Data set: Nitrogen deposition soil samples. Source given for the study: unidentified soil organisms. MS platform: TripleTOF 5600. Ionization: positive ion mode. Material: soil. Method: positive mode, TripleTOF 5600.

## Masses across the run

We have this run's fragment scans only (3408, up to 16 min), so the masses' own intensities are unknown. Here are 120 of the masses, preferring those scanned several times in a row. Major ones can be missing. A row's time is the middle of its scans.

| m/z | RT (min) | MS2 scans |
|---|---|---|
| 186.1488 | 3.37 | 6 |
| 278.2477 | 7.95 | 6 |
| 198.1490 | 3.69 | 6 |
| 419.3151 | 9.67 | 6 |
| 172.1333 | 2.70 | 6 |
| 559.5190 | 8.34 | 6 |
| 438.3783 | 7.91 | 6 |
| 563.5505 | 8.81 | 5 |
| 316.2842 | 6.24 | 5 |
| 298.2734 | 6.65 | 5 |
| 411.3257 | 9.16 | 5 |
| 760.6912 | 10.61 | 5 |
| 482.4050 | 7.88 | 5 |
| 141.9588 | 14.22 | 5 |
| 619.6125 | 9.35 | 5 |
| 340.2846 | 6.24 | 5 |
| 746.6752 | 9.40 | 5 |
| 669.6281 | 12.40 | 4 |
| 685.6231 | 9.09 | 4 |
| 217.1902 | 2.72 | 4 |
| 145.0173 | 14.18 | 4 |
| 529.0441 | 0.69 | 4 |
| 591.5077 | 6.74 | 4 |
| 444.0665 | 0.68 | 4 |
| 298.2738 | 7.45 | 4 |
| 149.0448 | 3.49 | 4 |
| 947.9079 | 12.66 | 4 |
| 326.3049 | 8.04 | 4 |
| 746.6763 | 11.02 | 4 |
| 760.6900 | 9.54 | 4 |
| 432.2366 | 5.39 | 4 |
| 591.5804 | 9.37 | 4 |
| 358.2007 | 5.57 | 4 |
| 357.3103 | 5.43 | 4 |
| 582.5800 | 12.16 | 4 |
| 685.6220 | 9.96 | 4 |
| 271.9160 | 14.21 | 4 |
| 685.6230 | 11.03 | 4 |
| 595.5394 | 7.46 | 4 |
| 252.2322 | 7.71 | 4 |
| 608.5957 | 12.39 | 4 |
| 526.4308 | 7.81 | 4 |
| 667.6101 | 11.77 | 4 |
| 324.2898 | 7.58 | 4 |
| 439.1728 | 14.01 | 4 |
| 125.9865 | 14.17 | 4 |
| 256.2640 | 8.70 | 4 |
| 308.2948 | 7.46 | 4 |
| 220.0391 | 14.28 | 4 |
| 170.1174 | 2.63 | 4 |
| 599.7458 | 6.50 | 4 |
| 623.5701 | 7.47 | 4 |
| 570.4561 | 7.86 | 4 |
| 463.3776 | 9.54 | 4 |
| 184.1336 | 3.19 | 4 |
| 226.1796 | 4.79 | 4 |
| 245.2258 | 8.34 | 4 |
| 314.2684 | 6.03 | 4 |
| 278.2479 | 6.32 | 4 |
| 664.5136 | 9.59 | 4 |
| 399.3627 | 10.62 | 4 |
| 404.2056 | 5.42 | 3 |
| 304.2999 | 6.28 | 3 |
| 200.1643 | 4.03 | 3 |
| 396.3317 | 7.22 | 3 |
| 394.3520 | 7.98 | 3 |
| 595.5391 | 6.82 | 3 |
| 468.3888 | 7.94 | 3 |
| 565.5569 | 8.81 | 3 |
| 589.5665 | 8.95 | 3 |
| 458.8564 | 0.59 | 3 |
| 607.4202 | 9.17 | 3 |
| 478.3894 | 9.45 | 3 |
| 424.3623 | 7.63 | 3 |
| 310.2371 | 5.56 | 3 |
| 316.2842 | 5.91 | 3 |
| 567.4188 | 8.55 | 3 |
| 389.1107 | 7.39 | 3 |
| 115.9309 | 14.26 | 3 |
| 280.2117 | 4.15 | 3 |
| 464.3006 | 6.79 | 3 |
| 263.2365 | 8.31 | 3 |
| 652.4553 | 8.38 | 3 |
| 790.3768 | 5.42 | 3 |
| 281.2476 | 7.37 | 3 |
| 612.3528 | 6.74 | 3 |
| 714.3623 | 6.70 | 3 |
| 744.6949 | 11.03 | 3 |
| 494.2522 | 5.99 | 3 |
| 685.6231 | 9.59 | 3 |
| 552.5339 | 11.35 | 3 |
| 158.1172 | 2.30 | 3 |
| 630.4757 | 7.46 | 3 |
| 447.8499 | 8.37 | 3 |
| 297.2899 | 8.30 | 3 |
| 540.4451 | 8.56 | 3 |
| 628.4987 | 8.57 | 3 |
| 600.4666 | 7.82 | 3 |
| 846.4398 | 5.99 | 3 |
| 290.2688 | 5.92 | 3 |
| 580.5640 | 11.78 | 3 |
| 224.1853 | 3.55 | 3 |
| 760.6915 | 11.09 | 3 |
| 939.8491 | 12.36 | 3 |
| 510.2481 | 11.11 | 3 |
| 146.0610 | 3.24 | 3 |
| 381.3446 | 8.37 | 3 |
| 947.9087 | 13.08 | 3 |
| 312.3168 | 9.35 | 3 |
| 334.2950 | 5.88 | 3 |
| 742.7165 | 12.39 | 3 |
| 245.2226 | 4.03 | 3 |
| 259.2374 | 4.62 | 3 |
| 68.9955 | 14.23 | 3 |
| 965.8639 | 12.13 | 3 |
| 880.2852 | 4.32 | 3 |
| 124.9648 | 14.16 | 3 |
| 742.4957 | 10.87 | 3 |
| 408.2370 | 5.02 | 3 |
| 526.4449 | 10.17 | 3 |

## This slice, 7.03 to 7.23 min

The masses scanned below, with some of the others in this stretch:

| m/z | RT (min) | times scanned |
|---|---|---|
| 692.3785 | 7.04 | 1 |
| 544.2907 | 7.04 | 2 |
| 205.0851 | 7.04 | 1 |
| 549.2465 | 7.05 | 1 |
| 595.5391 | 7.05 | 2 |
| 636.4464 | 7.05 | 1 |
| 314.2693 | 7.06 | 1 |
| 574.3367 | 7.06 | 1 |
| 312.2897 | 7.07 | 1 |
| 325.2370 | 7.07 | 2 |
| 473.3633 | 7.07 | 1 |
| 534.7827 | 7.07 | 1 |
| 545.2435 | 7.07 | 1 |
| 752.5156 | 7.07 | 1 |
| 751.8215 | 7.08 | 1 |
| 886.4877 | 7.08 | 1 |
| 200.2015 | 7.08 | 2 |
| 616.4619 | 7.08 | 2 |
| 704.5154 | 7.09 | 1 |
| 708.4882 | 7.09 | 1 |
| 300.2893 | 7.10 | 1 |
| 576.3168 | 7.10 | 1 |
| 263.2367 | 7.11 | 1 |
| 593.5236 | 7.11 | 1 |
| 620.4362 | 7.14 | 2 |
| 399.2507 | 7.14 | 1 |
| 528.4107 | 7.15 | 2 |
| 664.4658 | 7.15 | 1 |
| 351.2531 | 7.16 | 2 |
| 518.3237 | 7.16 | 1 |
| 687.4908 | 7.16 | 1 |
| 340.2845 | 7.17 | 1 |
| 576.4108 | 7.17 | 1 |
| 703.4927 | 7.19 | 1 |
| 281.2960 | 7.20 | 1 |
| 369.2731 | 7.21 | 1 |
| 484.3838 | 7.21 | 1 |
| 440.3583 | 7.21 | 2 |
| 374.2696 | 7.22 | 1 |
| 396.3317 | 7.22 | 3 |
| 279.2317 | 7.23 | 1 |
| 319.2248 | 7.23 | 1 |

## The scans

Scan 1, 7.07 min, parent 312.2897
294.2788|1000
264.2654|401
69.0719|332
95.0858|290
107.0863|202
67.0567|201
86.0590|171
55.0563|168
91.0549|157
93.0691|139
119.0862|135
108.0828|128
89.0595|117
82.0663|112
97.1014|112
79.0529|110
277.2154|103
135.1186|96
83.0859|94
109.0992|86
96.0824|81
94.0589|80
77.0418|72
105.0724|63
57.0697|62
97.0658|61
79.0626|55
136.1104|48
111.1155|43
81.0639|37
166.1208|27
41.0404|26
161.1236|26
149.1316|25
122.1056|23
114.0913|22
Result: Likely formula C19H37NO2 ([M+H]+, ion C19H38NO2+).
Peak assignments:
  57.0697 = C4H9+
  82.0663 = C5H8N+
  83.0859 = C6H11+
  91.0549 = C7H7+
  93.0691 = C7H9+
  95.0858 = C7H11+
  97.0658 = C6H9O+
  97.1014 = C7H13+
  107.0863 = C8H11+
  119.0862 = C9H11+
  294.2788 = C19H36NO+ (H2O lost)

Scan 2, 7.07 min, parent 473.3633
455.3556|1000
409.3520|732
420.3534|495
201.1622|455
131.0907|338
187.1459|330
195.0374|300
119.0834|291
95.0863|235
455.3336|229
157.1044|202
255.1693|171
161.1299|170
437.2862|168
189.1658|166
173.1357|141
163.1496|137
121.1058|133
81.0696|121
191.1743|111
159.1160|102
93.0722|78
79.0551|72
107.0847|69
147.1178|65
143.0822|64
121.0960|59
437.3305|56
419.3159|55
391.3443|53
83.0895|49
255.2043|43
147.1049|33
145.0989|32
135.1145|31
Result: The ion is C30H49O4+. Much of the strong signal is not assigned to this ion.

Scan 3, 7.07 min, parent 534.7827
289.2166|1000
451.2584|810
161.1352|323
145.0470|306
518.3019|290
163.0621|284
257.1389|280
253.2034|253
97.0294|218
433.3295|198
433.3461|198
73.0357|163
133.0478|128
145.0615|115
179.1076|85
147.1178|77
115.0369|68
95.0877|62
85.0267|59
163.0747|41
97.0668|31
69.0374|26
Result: Fragments with one fitting formula: 147.1178 C11H15+, 97.0294 C5H5O2+. No formula scored well. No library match.

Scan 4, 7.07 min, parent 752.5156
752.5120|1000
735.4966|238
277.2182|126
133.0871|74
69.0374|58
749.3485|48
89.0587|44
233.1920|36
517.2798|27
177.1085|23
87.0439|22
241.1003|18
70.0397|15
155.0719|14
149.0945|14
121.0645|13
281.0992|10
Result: The ion is C38H74NO13+. A better scan would help confirm this.

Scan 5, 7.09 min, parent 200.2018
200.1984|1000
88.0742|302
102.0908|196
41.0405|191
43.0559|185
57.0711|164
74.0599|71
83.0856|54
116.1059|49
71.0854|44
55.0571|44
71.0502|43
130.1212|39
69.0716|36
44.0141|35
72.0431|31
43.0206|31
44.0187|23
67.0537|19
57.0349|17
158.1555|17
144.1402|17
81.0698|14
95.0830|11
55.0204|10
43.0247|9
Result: Fragments with one fitting formula: 83.0856 C6H11+, 74.0599 C3H8NO+, 71.0854 C5H11+, 71.0502 C4H7O+. No formula scored well. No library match.

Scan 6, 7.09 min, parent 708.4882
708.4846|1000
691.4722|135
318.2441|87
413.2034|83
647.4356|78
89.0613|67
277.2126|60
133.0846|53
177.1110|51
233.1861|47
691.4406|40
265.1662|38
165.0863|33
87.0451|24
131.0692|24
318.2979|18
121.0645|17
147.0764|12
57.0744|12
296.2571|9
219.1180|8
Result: Fragments with one fitting formula: 147.0764 C5H11N2O3+, 87.0451 C4H7O2+. No formula scored well. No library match.

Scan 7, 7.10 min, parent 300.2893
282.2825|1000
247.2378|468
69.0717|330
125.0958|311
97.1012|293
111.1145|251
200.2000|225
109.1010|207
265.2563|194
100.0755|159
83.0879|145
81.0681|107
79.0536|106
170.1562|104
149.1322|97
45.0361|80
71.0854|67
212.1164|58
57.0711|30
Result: Likely formula C18H37NO2 ([M+H]+, ion C18H38NO2+).

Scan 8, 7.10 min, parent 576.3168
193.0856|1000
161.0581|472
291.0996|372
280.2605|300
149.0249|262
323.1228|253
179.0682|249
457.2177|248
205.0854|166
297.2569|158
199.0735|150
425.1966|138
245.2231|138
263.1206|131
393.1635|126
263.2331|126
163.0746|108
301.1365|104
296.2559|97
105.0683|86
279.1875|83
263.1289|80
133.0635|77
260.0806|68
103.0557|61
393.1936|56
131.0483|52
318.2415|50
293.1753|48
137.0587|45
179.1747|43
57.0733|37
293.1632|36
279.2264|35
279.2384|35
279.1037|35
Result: Tentative composition C31H46NO9+. Another ion of the same compound would help confirm this.

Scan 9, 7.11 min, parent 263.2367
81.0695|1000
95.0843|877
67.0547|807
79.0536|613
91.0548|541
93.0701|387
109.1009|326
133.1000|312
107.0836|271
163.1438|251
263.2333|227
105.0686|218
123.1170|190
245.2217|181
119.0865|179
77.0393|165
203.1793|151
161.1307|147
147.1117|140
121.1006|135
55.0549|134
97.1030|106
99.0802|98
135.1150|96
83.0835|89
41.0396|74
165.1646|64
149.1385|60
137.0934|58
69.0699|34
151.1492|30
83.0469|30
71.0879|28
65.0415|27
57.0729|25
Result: The ion is C18H31O+.
Peak assignments:
  41.0396 = C3H5+
  55.0549 = C4H7+
  67.0547 = C5H7+
  77.0393 = C6H5+
  79.0536 = C6H7+
  81.0695 = C6H9+
  91.0548 = C7H7+
  93.0701 = C7H9+
  99.0802 = C6H11O+
  109.1009 = C8H13+
  119.0865 = C9H11+
  121.1006 = C9H13+
  123.1170 = C9H15+
  165.1646 = C12H21+ (C6H10O lost)
  203.1793 = C15H23+ (C3H8O lost)

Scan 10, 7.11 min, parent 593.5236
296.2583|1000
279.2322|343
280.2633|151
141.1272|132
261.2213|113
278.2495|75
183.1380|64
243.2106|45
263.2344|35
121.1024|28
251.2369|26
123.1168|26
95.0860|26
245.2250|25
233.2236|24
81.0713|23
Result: Candidate ion formulas, none certain: C36H69N2O4+, score 0.64. Assuming C36H69N2O4+: fragments: 296.2583 C18H34NO2+, 280.2633 C18H34NO+, 279.2322 C18H31O2+, 278.2495 C18H32NO+, 261.2213 C18H29O+, 243.2106 C18H27+, 183.1380 C11H19O2+, 141.1272 C9H17O+. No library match.

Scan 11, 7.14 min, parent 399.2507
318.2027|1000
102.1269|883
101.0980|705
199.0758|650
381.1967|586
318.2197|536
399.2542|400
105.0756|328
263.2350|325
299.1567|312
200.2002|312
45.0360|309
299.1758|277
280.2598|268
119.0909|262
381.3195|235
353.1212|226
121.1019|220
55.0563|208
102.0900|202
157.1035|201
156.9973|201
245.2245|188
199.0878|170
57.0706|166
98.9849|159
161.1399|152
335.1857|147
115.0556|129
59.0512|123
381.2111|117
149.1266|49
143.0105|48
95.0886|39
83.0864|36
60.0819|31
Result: The ion is C18H40O7P+. A better scan would help confirm this.

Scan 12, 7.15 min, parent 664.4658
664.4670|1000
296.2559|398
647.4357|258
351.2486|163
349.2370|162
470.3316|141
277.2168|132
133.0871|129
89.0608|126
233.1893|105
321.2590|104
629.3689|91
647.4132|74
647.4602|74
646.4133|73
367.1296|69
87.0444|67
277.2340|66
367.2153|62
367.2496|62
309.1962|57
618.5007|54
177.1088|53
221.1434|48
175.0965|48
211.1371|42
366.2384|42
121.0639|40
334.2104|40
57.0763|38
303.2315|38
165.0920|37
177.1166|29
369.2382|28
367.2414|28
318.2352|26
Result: Tentative composition C34H66NO11+. A better scan would help confirm this.
Peak assignments:
  87.0444 = C4H7O2+
  89.0608 = C4H9O2+
  133.0871 = C6H13O3+
  165.0920 = C10H13O2+
  175.0965 = C8H15O4+
  211.1371 = C15H17N+•
  233.1893 = C16H25O+
  277.2168 = C18H29O2+
  303.2315 = C20H31O2+
  321.2590 = C24H33+
  349.2370 = C21H33O4+
  470.3316 = C22H48NO9+
  647.4357 = C34H63O11+ (NH3 lost)
  664.4670 = C34H66NO11+ (precursor)

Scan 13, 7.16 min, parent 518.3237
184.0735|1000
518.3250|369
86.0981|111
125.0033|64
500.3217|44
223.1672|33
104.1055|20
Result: Likely formula C26H48NO7P ([M+H]+, ion C26H49NO7P+). Likely class: Glycerophospholipids.
Peak assignments:
  184.0735 = C5H15NO4P+
  518.3250 = C26H49NO7P+ (precursor)

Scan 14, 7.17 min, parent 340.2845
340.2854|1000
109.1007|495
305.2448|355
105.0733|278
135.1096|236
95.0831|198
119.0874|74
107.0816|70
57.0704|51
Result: The ion is C20H38NO3+.

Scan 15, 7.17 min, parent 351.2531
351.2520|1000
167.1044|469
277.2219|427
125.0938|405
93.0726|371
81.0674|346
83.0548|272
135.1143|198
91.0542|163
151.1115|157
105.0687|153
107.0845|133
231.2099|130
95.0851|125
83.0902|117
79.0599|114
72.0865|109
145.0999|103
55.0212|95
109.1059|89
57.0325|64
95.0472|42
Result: The ion is C21H35O4+. Much of the strong signal is not assigned to this ion.

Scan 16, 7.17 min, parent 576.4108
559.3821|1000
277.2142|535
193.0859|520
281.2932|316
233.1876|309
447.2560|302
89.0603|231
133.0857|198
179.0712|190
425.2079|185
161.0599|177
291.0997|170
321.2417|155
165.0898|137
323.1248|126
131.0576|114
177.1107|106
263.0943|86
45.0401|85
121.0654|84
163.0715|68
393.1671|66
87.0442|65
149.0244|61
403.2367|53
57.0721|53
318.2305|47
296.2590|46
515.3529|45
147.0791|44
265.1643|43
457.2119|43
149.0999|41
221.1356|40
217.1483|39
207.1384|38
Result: Likely formula C30H54O9 ([M+NH4]+, ion C30H58NO9+). A better scan would help confirm this.
Ranked candidates for C30H54O9 [M+NH4]+:
  Anapoe-X-114, CC(C)(C)CC(C)(C)c1ccc(OCCOCCOCCOCCOCCOCCOCCOCCO)cc1 (37%)
  CCCCCCCCc1ccc(OCCOCCOCCOCCOCCOCCOCCOCCO)cc1 (6%)
  something else (57%)
Peak assignments:
  87.0442 = C4H7O2+
  89.0603 = C4H9O2+
  121.0654 = C8H9O+
  133.0857 = C6H13O3+
  149.0244 = C8H5O3+
  161.0599 = C10H9O2+
  179.0712 = C10H11O3+
  193.0859 = C11H13O3+
  265.1643 = C12H25O6+
  296.2590 = C18H34NO2+
  559.3821 = C30H55O9+ (NH3 lost)

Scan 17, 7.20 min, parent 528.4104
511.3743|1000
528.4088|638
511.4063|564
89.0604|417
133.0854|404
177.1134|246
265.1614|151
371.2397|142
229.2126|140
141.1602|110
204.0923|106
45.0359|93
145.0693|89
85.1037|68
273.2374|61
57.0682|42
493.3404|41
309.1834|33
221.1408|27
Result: Tentative composition C26H58NO9+.

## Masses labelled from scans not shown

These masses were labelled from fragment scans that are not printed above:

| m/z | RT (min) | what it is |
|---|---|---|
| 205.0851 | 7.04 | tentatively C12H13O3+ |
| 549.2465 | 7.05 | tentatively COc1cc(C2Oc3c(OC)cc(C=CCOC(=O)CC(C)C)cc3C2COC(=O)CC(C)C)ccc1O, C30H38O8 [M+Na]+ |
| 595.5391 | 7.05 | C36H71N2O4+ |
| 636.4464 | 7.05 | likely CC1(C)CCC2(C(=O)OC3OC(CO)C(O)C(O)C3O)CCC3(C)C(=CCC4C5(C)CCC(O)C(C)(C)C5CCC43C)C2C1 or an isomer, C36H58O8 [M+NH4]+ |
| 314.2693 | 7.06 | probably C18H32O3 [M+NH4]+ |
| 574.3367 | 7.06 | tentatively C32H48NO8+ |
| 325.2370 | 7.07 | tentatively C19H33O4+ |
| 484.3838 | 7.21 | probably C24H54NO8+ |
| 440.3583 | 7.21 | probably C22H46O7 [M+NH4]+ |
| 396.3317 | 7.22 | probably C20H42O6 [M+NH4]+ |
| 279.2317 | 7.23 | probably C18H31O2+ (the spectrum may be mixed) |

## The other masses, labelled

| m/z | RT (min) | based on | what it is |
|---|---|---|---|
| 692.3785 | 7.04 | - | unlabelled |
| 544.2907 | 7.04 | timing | probably [M+NH4]+ of the molecule that gives 549.2465 (C30H38O8) |
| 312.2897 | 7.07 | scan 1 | probably C19H37NO2 [M+H]+ |
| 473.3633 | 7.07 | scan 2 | probably C30H49O4+ (the spectrum may be mixed) |
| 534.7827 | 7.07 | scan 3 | unlabelled |
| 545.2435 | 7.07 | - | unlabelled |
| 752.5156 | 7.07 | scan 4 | probably C38H74NO13+ |
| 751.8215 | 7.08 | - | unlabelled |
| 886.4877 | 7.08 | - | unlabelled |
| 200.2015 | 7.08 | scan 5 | unlabelled |
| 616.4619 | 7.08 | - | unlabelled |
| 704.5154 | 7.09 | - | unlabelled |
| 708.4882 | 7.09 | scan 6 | unlabelled |
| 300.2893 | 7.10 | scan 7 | probably C18H37NO2 [M+H]+ |
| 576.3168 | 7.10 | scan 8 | tentatively C31H46NO9+ |
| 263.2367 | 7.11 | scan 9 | C18H31O+ |
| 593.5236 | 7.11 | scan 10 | unlabelled |
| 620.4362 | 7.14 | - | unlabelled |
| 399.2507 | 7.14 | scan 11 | probably C18H40O7P+ |
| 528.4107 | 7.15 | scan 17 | tentatively C26H58NO9+ |
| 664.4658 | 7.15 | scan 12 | tentatively C34H66NO11+ |
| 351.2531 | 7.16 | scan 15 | probably C21H35O4+ (the spectrum may be mixed) |
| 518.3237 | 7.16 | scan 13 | probably C26H48NO7P [M+H]+ |
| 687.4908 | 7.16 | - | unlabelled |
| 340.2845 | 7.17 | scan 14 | probably C20H38NO3+ |
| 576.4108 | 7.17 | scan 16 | probably C30H54O9 [M+NH4]+ |
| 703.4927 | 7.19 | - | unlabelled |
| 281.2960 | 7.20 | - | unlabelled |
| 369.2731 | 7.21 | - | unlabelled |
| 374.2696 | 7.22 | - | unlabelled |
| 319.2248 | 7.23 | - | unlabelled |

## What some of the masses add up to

- At 7.05 min, 2 masses probably come from one molecule, tentatively COc1cc(C2Oc3c(OC)cc(C=CCOC(=O)CC(C)C)cc3C2COC(=O)CC(C)C)ccc1O (C30H38O8): 549.2465 [M+Na]+ and 544.2907 [M+NH4]+.